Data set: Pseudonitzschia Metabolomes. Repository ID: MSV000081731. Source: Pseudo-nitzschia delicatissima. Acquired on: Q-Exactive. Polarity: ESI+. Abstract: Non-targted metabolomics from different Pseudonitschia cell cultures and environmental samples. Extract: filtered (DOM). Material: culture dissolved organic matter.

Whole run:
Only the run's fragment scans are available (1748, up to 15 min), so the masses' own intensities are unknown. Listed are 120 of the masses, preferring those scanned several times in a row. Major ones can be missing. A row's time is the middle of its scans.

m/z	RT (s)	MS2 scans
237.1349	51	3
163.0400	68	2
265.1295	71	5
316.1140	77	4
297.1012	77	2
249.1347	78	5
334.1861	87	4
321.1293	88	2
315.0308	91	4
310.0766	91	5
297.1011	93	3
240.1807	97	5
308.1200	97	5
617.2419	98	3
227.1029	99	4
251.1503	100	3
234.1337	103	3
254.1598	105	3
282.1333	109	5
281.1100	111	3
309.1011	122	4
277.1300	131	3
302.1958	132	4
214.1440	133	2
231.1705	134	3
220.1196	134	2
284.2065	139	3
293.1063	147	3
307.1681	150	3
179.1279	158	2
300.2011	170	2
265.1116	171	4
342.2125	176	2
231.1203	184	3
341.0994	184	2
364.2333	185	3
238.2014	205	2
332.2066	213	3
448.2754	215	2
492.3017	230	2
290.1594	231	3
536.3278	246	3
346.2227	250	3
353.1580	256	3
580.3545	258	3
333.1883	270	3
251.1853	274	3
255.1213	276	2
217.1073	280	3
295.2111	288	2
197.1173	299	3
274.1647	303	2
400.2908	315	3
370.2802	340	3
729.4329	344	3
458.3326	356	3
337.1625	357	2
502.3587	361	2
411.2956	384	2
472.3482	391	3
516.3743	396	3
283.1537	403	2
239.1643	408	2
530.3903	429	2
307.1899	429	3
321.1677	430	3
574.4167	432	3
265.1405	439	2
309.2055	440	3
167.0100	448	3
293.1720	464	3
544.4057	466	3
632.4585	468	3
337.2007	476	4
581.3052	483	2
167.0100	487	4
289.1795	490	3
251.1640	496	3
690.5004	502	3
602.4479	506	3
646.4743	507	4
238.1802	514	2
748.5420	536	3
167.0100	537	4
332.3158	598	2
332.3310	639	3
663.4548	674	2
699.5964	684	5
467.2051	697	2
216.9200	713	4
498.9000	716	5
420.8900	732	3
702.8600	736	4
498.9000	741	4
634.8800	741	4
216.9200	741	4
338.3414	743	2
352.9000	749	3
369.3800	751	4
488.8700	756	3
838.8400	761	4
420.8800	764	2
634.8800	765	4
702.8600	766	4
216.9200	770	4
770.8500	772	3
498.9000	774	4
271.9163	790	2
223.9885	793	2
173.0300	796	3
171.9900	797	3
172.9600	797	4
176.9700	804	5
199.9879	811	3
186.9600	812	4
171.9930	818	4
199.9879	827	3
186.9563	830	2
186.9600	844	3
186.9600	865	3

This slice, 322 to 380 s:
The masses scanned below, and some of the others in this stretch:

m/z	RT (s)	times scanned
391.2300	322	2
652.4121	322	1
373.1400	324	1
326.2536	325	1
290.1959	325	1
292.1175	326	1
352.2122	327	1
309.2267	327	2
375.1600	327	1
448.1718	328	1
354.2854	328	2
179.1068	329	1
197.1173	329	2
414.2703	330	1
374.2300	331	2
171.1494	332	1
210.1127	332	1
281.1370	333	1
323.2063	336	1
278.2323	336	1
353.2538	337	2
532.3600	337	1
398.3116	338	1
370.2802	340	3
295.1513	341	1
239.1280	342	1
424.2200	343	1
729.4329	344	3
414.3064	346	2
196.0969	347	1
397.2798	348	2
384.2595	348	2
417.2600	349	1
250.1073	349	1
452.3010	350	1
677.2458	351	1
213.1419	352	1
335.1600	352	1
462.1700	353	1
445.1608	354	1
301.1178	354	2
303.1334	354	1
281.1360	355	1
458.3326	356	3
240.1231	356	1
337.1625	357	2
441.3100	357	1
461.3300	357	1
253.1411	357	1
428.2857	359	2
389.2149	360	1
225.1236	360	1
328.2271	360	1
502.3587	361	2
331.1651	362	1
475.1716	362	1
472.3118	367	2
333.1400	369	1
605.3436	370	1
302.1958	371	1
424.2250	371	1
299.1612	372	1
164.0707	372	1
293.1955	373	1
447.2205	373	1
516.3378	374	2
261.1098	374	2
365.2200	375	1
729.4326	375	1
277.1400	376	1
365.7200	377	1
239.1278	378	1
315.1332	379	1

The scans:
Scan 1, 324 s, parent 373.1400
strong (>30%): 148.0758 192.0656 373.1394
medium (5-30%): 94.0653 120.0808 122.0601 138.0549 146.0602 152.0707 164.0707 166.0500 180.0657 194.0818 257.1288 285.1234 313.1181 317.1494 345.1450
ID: Ion formula probably C19H21N2O6+. Estimated probability 0.56.
Assigned peaks: 94.0653: C6H8N+; 120.0808: C8H10N+; 122.0601: C7H8NO+; 138.0549: C7H8NO2+; 146.0602: C9H8NO+; 148.0758: C9H10NO+; 152.0707: C8H10NO2+; 164.0707: C9H10NO2+; 166.0500: C8H8NO3+; 180.0657: C9H10NO3+; 192.0656: C10H10NO3+; 194.0818: C10H12NO3+; 257.1288: C15H17N2O2+; 285.1234: C16H17N2O3+; 313.1181: C17H17N2O4+; 317.1494: C17H21N2O4+; 345.1450: C18H21N2O5+; 373.1394: precursor

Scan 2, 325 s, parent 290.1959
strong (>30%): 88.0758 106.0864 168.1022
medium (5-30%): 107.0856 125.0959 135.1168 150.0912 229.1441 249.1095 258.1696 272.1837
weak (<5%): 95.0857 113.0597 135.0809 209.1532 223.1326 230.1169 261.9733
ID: Ion C14H28NO5+, likely [M+H]+ of C14H27NO5; structure open. Estimated probability 0.94.
Candidates for C14H27NO5 [M+H]+, with the chance of each: O=C(O)CCCCCCCCC(=O)OCCNCCO (in silico) 0.11; other 0.89
Assigned peaks: 88.0758: C4H10NO+; 106.0864: C4H12NO2+; 107.0856: C8H11+; 113.0597: C6H9O2+; 125.0959: C8H13O+; 135.1168: C10H15+; 150.0912: C9H12NO+; 223.1326: C13H19O3+; 229.1441: C12H21O4+; 258.1696: C13H24NO4+

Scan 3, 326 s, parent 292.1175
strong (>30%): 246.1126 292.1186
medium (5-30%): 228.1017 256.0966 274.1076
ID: Ion formula probably C15H18NO5+. Estimated probability 0.57.
Assigned peaks: 228.1017: C14H14NO2+; 246.1126: C14H16NO3+; 256.0966: C15H14NO3+; 274.1076: C15H16NO4+; 292.1186: precursor

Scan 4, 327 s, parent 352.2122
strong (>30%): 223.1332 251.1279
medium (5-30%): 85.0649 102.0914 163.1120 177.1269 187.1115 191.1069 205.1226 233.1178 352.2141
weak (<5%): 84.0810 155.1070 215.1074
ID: Ion formula C19H30NO5+; adduct and structure open. Estimated probability 1.00.
Assigned peaks: 85.0649: C5H9O+; 155.1070: C9H15O2+; 163.1120: C11H15O+; 177.1269: C12H17O+; 187.1115: C13H15O+; 191.1069: C12H15O2+; 205.1226: C13H17O2+; 223.1332: C13H19O3+; 233.1178: C14H17O3+; 251.1279: C14H19O4+; 352.2141: precursor

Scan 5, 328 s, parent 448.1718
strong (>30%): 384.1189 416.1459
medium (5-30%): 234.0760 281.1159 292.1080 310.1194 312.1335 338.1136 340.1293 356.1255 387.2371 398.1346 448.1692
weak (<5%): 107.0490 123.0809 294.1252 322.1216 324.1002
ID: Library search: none. Formula candidates: C21H26N3O8+, score 0.74. The first would be C21H25N3O8 as [M+H]+. Assuming C21H26N3O8+: assigned product ions: 416.1459 C20H22N3O7+, 398.1346 C20H20N3O6+, 384.1189 C19H18N3O6+, 356.1255 C18H18N3O5+, 340.1293 C18H18N3O4+, 338.1136 C18H16N3O4+, 312.1335 C17H18N3O3+, 310.1194 C17H16N3O3+, 234.0760 C12H12NO4+, 123.0809 C8H11O+, 107.0490 C7H7O+. Neutral losses: CH4O to 416.1459.

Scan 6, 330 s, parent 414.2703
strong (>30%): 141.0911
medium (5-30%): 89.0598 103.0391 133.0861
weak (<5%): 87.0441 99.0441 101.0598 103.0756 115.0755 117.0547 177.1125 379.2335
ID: Ion C18H40NO9+, likely [M+NH4]+ of C18H36O9; structure open. Estimated probability 0.95.
Assigned peaks: 89.0598: C4H9O2+; 103.0391: C4H7O3+; 117.0547: C5H9O3+; 133.0861: C6H13O3+; 141.0911: C8H13O2+

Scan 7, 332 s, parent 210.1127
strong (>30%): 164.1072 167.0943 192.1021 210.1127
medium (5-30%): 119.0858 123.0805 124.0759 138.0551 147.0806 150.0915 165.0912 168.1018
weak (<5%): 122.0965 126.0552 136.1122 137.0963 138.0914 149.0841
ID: Level 3: related to the [M+H]+ ion of 5-Methylmellein, Cc1ccc(O)c2c1CC(C)OC2=O, with +H3N (+17.0265 Da). That gives C11H16NO3+. Treat the relationship as a lead only.
Assigned peaks: 119.0858: C9H11+; 123.0805: C8H11O+; 124.0759: C7H10NO+; 136.1122: C9H14N+; 147.0806: C10H11O+; 164.1072: C10H14NO+; 165.0912: C10H13O2+; 192.1021: C11H14NO2+; 210.1127: precursor

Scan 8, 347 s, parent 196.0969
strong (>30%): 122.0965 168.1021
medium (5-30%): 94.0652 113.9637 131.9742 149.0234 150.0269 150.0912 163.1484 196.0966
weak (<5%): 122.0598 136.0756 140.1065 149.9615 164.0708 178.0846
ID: Ion C10H14NO3+, likely [M+H]+ of C10H13NO3; structure open. Estimated probability 0.85.
Assigned peaks: 94.0652: C6H8N+; 122.0965: C8H12N+; 150.0912: C9H12NO+; 168.1021: C9H14NO2+; 196.0966: precursor

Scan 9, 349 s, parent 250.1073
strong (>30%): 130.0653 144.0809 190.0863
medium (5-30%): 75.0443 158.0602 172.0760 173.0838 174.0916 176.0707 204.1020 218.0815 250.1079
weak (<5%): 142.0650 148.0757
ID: Ion C13H16NO4+, likely [M+H]+ of C13H15NO4; structure open. Estimated probability 0.87. Likely class: Indoles and derivatives.
Assigned peaks: 75.0443: C3H7O2+; 130.0653: C9H8N+; 144.0809: C10H10N+; 158.0602: C10H8NO+; 172.0760: C11H10NO+; 174.0916: C11H12NO+; 176.0707: C10H10NO2+; 190.0863: C11H12NO2+; 204.1020: C12H14NO2+; 218.0815: C12H12NO3+; 250.1079: precursor

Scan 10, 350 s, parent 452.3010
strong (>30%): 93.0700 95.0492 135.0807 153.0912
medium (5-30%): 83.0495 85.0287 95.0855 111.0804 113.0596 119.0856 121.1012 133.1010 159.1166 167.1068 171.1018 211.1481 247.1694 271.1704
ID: Ion formula probably C25H42NO6+. Estimated probability 0.83.
Assigned peaks: 83.0495: C5H7O+; 85.0287: C4H5O2+; 93.0700: C7H9+; 95.0492: C6H7O+; 95.0855: C7H11+; 111.0804: C7H11O+; 113.0596: C6H9O2+; 119.0856: C9H11+; 121.1012: C9H13+; 133.1010: C10H13+; 135.0807: C9H11O+; 153.0912: C9H13O2+; 159.1166: C12H15+; 167.1068: C10H15O2+; 171.1018: C9H15O3+; 211.1481: C16H19+; 247.1694: C16H23O2+

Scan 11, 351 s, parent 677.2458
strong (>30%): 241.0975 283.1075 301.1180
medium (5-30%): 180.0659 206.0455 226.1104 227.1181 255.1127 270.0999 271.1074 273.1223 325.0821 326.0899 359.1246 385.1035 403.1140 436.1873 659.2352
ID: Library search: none. Formula candidates: C34H37N4O11+, score 0.27; C37H38N2NaO9+, score 0.12. Neutral losses: H2O to 659.2352.

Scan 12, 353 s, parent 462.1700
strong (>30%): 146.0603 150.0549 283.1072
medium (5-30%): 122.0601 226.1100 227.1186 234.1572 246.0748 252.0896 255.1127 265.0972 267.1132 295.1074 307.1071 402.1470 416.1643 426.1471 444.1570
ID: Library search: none. Formula candidates: C22H28N3O6S+, score 0.86. The first would be C22H27N3O6S as [M+H]+. Assuming C22H28N3O6S+: assigned product ions: 426.1471 C22H24N3O4S+, 416.1643 C21H26N3O4S+, 402.1470 C20H24N3O4S+, 307.1071 C18H15N2O3+, 295.1074 C17H15N2O3+, 283.1072 C16H15N2O3+, 267.1132 C16H15N2O2+, 265.0972 C16H13N2O2+, 255.1127 C15H15N2O2+, 246.0748 C5H16N3O6S+, 227.1186 C14H15N2O+, 150.0549 C8H8NO2+, 146.0603 C9H8NO+, 122.0601 C7H8NO+.

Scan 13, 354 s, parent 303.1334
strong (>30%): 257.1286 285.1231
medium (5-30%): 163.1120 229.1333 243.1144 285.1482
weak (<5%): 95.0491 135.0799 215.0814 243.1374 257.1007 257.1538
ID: Ion C16H19N2O4+, likely [M+H]+ of C16H18N2O4; structure open. Estimated probability 0.93.
Candidates for C16H18N2O4 [M+H]+, with the chance of each: C=CC1=C(C)C(=CC2=C(C)C(CCC(=O)O)C(=O)N2)NC1=O 0.38; C=CC1=C(C)C(=O)NC1=CC1=C(C)C(CCC(=O)O)C(=O)N1 0.35; other 0.27
Assigned peaks: 95.0491: C6H7O+; 135.0799: C9H11O+; 163.1120: C11H15O+; 215.0814: C12H11N2O2+; 229.1333: C14H17N2O+; 257.1286: C15H17N2O2+; 285.1231: C16H17N2O3+

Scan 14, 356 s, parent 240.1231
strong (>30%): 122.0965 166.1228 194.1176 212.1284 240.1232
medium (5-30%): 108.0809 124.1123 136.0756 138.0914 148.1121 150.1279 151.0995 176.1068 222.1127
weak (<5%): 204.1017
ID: Ion C12H18NO4+, likely [M+H]+ of C12H17NO4; structure open. Estimated probability 0.86.
Assigned peaks: 108.0809: C7H10N+; 122.0965: C8H12N+; 124.1123: C8H14N+; 136.0756: C8H10NO+; 138.0914: C8H12NO+; 148.1121: C10H14N+; 150.1279: C10H16N+; 151.0995: C9H13NO+•; 166.1228: C10H16NO+; 176.1068: C11H14NO+; 194.1176: C11H16NO2+; 212.1284: C11H18NO3+; 222.1127: C12H16NO3+; 240.1232: precursor

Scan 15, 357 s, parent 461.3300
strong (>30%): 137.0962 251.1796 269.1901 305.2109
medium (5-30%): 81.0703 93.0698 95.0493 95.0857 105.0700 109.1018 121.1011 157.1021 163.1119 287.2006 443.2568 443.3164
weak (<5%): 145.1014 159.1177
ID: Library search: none. No formula scored well. Fragments with one fitting formula: 163.1119 C11H15O+, 137.0962 C9H13O+, 121.1011 C9H13+, 109.1018 C8H13+, 105.0700 C8H9+, 95.0857 C7H11+, 95.0493 C6H7O+, 93.0698 C7H9+, 81.0703 C6H9+.

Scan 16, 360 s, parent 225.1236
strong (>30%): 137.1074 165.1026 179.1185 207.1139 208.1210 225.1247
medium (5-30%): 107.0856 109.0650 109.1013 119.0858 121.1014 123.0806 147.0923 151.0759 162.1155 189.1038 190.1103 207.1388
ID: Ion C11H17N2O3+, likely [M+H]+ of C11H16N2O3; structure open. Estimated probability 0.83.
Assigned peaks: 107.0856: C8H11+; 109.0650: C7H9O+; 109.1013: C8H13+; 119.0858: C9H11+; 121.1014: C9H13+; 123.0806: C8H11O+; 137.1074: C8H13N2+; 147.0923: C9H11N2+; 151.0759: C9H11O2+; 162.1155: C10H14N2+•; 165.1026: C9H13N2O+; 179.1185: C10H15N2O+; 190.1103: C11H14N2O+•; 207.1139: C11H15N2O2+; 208.1210: C11H16N2O2+•; 225.1247: precursor

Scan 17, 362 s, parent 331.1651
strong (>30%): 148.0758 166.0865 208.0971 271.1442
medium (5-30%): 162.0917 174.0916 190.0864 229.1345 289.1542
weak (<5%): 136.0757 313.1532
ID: Ion formula probably C18H23N2O4+. Estimated probability 0.81.
Assigned peaks: 136.0757: C8H10NO+; 148.0758: C9H10NO+; 162.0917: C10H12NO+; 166.0865: C9H12NO2+; 174.0916: C11H12NO+; 190.0864: C11H12NO2+; 208.0971: C11H14NO3+; 229.1345: C14H17N2O+; 271.1442: C16H19N2O2+; 289.1542: C16H21N2O3+

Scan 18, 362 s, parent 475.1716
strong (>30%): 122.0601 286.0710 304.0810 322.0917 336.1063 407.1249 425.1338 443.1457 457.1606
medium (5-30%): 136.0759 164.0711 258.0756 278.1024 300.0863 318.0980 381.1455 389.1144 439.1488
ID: Ion C23H27N2O9+, likely [M+H]+ of C23H26N2O9; structure open. Estimated probability 0.93.
Assigned peaks: 122.0601: C7H8NO+; 136.0759: C8H10NO+; 164.0711: C9H10NO2+; 258.0756: C14H12NO4+; 278.1024: C14H16NO5+; 286.0710: C15H12NO5+; 300.0863: C16H14NO5+; 304.0810: C15H14NO6+; 318.0980: C16H16NO6+; 322.0917: C15H16NO7+; 381.1455: C21H21N2O5+; 389.1144: C22H17N2O5+; 407.1249: C22H19N2O6+; 425.1338: C22H21N2O7+; 439.1488: C23H23N2O7+; 443.1457: C22H23N2O8+; 457.1606: C23H25N2O8+

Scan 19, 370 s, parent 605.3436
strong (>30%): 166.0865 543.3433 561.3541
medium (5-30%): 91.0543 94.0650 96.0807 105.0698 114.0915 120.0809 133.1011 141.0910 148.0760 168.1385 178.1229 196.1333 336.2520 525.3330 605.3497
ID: Ion formula probably C32H49N2O9+. Estimated probability 0.79.
Assigned peaks: 91.0543: C7H7+; 94.0650: C6H8N+; 96.0807: C6H10N+; 105.0698: C8H9+; 114.0915: C6H12NO+; 120.0809: C8H10N+; 133.1011: C10H13+; 141.0910: C8H13O2+; 148.0760: C9H10NO+; 166.0865: C9H12NO2+; 168.1385: C10H18NO+; 178.1229: C11H16NO+; 196.1333: C11H18NO2+; 525.3330: C31H45N2O5+; 543.3433: C31H47N2O6+; 561.3541: C31H49N2O7+; 605.3497: precursor

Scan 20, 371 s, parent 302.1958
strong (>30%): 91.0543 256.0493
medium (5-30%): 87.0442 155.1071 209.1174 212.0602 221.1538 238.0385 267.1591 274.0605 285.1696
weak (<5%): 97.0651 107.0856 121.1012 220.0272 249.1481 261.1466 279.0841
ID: Ion formula probably C15H28NO5+. A better scan would help confirm this.

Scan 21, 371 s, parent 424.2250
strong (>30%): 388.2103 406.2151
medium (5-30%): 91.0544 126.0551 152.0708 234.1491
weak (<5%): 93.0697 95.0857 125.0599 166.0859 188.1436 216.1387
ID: Ion C23H35ClNO4+, likely [M+H]+ of C23H34ClNO4; structure open. Estimated probability 0.90.
Assigned peaks: 91.0544: C7H7+; 126.0551: C6H8NO2+; 152.0708: C8H10NO2+; 234.1491: C14H20NO2+; 406.2151: C23H33ClNO3+

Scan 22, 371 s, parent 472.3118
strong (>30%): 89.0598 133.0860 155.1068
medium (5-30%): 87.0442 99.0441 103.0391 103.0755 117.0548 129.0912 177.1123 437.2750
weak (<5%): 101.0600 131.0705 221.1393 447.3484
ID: Ion C21H46NO10+, likely [M+NH4]+ of C21H42O10; structure open. Estimated probability 0.87.
Assigned peaks: 87.0442: C4H7O2+; 89.0598: C4H9O2+; 99.0441: C5H7O2+; 101.0600: C5H9O2+; 103.0391: C4H7O3+; 103.0755: C5H11O2+; 117.0548: C5H9O3+; 129.0912: C7H13O2+; 131.0705: C6H11O3+; 133.0860: C6H13O3+; 155.1068: C9H15O2+; 177.1123: C8H17O4+; 221.1393: C10H21O5+; 437.2750: C21H41O9+

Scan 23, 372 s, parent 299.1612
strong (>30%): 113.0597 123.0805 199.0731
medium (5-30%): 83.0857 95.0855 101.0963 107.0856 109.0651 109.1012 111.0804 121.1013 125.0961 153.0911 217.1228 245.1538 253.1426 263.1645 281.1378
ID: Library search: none. Formula candidates: C12H28O6P+, score 0.10. Fragments with one fitting formula: 125.0961 C8H13O+, 123.0805 C8H11O+, 121.1013 C9H13+, 113.0597 C6H9O2+, 111.0804 C7H11O+, 109.1012 C8H13+, 109.0651 C7H9O+, 107.0856 C8H11+, 101.0963 C6H13O+, 95.0855 C7H11+, 83.0857 C6H11+.

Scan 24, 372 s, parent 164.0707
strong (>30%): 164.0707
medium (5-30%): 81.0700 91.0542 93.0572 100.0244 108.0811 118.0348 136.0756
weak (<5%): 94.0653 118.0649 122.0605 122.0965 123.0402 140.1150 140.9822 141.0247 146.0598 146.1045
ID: Ion formula C9H10NO2+; adduct and structure open. Estimated probability 1.00.
Assigned peaks: 81.0700: C6H9+; 91.0542: C7H7+; 93.0572: C6H7N+•; 94.0653: C6H8N+; 108.0811: C7H10N+; 118.0649: C8H8N+; 122.0605: C7H8NO+; 136.0756: C8H10NO+; 146.0598: C9H8NO+; 164.0707: precursor

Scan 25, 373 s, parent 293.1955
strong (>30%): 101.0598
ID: Ion C14H29O6+, likely [M+H]+ of C14H28O6; structure open. Estimated probability 0.95.
Candidates for C14H28O6 [M+H]+, with the chance of each: CCC(=O)OCCOCCOCCOCCOC(C)C (in silico) 0.05; CC(=O)OCC(C)OCC(C)OCC(C)OCC(C)O (in silico) 0.04; CC(=O)OC(C)COC(C)COC(C)COC(C)CO (in silico) 0.03; other 0.88
Assigned peaks: 101.0598: C5H9O2+

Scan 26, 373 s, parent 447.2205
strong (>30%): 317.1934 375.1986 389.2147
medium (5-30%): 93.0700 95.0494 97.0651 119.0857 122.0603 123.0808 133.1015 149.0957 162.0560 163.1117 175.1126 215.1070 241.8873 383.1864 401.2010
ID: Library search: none. Formula candidates: C25H35O5S+, score 0.32. Fragments with one fitting formula: 163.1117 C11H15O+, 133.1015 C10H13+, 123.0808 C8H11O+, 122.0603 C7H8NO+, 119.0857 C9H11+, 97.0651 C6H9O+, 95.0494 C6H7O+, 93.0700 C7H9+.

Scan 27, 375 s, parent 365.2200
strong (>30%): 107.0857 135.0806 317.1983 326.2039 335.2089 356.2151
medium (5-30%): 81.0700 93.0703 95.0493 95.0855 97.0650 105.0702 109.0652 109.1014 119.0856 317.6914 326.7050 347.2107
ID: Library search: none. No formula scored well. Neutral losses: H2O to 347.2107, CH2O to 335.2089. Fragments with one fitting formula: 135.0806 C9H11O+, 119.0856 C9H11+, 109.1014 C8H13+, 109.0652 C7H9O+, 107.0857 C8H11+, 105.0702 C8H9+, 97.0650 C6H9O+, 95.0855 C7H11+, 95.0493 C6H7O+, 93.0703 C7H9+, 81.0700 C6H9+.

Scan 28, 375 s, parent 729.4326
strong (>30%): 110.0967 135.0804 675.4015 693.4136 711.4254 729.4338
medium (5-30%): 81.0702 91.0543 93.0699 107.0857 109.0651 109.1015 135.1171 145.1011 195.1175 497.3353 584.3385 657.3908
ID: Ion C40H61N2O10+, likely [M+H]+ of C40H60N2O10; structure open. Estimated probability 0.74.
Assigned peaks: 81.0702: C6H9+; 91.0543: C7H7+; 93.0699: C7H9+; 107.0857: C8H11+; 109.0651: C7H9O+; 109.1015: C8H13+; 110.0967: C7H12N+; 135.0804: C9H11O+; 135.1171: C10H15+; 145.1011: C11H13+; 195.1175: C15H15+; 584.3385: C37H46NO5+; 657.3908: C40H53N2O6+; 675.4015: C40H55N2O7+; 693.4136: C40H57N2O8+; 729.4338: precursor

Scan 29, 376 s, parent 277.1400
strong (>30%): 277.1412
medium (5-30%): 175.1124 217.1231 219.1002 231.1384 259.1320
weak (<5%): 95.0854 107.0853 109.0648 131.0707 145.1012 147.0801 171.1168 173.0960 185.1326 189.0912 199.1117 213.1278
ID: Ion formula probably C14H22NaO4+. This ion alone may not settle the call. Estimated probability 0.52.
Assigned peaks: 95.0854: C7H11+; 107.0853: C8H11+; 109.0648: C7H9O+; 131.0707: C6H11O3+; 145.1012: C11H13+; 147.0801: C10H11O+; 171.1168: C13H15+; 173.0960: C12H13O+; 175.1124: C12H15O+; 185.1326: C14H17+; 189.0912: C12H13O2+; 199.1117: C14H15O+; 217.1231: C14H17O2+; 219.1002: C11H16NaO3+; 277.1412: precursor

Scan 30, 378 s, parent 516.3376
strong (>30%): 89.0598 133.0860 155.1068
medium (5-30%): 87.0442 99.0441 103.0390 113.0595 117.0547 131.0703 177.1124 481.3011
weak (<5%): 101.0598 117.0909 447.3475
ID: Ion C23H50NO11+, likely [M+NH4]+ of C23H46O11; structure open. Estimated probability 0.96.
Candidates for C23H46O11 [M+NH4]+, with the chance of each: CC(C)(C)OC(=O)CCOCCOCCOCCOCCOCCOCCOCCOCCO 0.20; C=CCOCCOCCOCCOCCOCCOCCOCCOCCOCCOCCO 0.06; CCCCOC(=O)CCOCCOCCOCCOCCOCCOCCOCCOCCO (in silico) 0.05; other 0.69
Assigned peaks: 87.0442: C4H7O2+; 89.0598: C4H9O2+; 99.0441: C5H7O2+; 103.0390: C4H7O3+; 113.0595: C6H9O2+; 117.0547: C5H9O3+; 131.0703: C6H11O3+; 133.0860: C6H13O3+; 155.1068: C9H15O2+; 177.1124: C8H17O4+; 481.3011: C23H45O10+

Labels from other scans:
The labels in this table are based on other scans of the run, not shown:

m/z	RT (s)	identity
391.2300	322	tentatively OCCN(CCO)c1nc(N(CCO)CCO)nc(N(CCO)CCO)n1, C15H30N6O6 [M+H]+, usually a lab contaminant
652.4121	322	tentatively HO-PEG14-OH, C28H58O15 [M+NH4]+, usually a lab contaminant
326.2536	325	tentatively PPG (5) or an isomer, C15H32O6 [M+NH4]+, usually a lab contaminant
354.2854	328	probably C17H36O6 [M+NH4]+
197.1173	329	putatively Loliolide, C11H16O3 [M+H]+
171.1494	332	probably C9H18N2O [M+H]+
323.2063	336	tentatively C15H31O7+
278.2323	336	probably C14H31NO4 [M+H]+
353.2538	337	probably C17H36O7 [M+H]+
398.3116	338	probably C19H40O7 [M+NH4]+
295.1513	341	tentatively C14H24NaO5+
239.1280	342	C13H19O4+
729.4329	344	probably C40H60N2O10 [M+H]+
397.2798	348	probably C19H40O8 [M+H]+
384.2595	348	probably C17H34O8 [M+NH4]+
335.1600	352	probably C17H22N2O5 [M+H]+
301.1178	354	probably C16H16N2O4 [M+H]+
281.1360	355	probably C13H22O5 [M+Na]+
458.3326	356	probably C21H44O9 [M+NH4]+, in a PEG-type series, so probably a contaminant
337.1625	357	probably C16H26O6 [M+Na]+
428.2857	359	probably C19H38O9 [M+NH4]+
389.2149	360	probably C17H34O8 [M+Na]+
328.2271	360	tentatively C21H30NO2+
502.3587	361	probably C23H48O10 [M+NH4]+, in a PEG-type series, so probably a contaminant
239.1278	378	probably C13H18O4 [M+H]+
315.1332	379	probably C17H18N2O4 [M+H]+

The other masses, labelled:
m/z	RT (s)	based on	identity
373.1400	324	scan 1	tentatively C19H21N2O6+
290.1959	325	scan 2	probably C14H27NO5 [M+H]+
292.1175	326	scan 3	tentatively C15H18NO5+
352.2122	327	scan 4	C19H30NO5+
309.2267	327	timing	probably [M+H]+ of the molecule that gives 326.2536 (tentatively PPG (5) or an isomer), usually a lab contaminant
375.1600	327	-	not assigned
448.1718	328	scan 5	not assigned
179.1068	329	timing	probably [M+H-H2O]+ of the molecule that gives 197.1173 (putatively Loliolide)
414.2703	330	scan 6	probably C18H36O9 [M+NH4]+
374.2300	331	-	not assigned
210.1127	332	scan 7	C11H16NO3+
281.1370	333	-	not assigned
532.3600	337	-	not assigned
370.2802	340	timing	probably [M+NH4]+ of the molecule that gives 353.2538 (C17H36O7)
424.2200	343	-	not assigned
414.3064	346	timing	probably [M+NH4]+ of the molecule that gives 397.2798 (C19H40O8)
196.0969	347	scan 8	probably C10H13NO3 [M+H]+
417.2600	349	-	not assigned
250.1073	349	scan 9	probably C13H15NO4 [M+H]+
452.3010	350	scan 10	tentatively C25H42NO6+
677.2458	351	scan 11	not assigned
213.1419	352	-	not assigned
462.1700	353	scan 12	not assigned
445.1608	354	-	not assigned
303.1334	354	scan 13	probably C16H18N2O4 [M+H]+
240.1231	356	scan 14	probably C12H17NO4 [M+H]+
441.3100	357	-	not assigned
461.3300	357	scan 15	not assigned
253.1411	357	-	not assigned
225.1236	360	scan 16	probably C11H16N2O3 [M+H]+
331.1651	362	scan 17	tentatively C18H23N2O4+
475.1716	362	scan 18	probably C23H26N2O9 [M+H]+
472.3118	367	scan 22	probably C21H42O10 [M+NH4]+
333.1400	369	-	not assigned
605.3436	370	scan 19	tentatively C32H49N2O9+
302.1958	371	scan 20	tentatively C15H28NO5+, in a PEG-type series, so probably a contaminant
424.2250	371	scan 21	probably C23H34ClNO4 [M+H]+
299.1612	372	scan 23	not assigned
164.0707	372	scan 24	C9H10NO2+
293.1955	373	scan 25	probably C14H28O6 [M+H]+
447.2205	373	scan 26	not assigned
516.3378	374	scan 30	probably C23H46O11 [M+NH4]+
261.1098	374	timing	probably [M+Na]+ of the molecule that gives 239.1278 (C13H18O4)
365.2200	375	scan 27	not assigned
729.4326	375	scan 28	probably C40H60N2O10 [M+H]+
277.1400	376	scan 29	tentatively C14H22NaO4+
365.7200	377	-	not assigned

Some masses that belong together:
- At 325 s, 2 masses probably come from one molecule, tentatively PPG (5) or an isomer (C15H32O6), usually a lab contaminant: 326.2536 [M+NH4]+ and 309.2267 [M+H]+.
- At 329 s, 2 masses probably come from one molecule, putatively Loliolide (C11H16O3): 197.1173 [M+H]+ and 179.1068 [M+H-H2O]+.
- At 337 s, 2 masses probably come from one molecule, C17H36O7: 353.2538 [M+H]+ and 370.2802 [M+NH4]+.
- At 348 s, 2 masses probably come from one molecule, C19H40O8: 397.2798 [M+H]+ and 414.3064 [M+NH4]+.
- At 378 s, 2 masses probably come from one molecule, C13H18O4: 239.1278 [M+H]+ and 261.1098 [M+Na]+.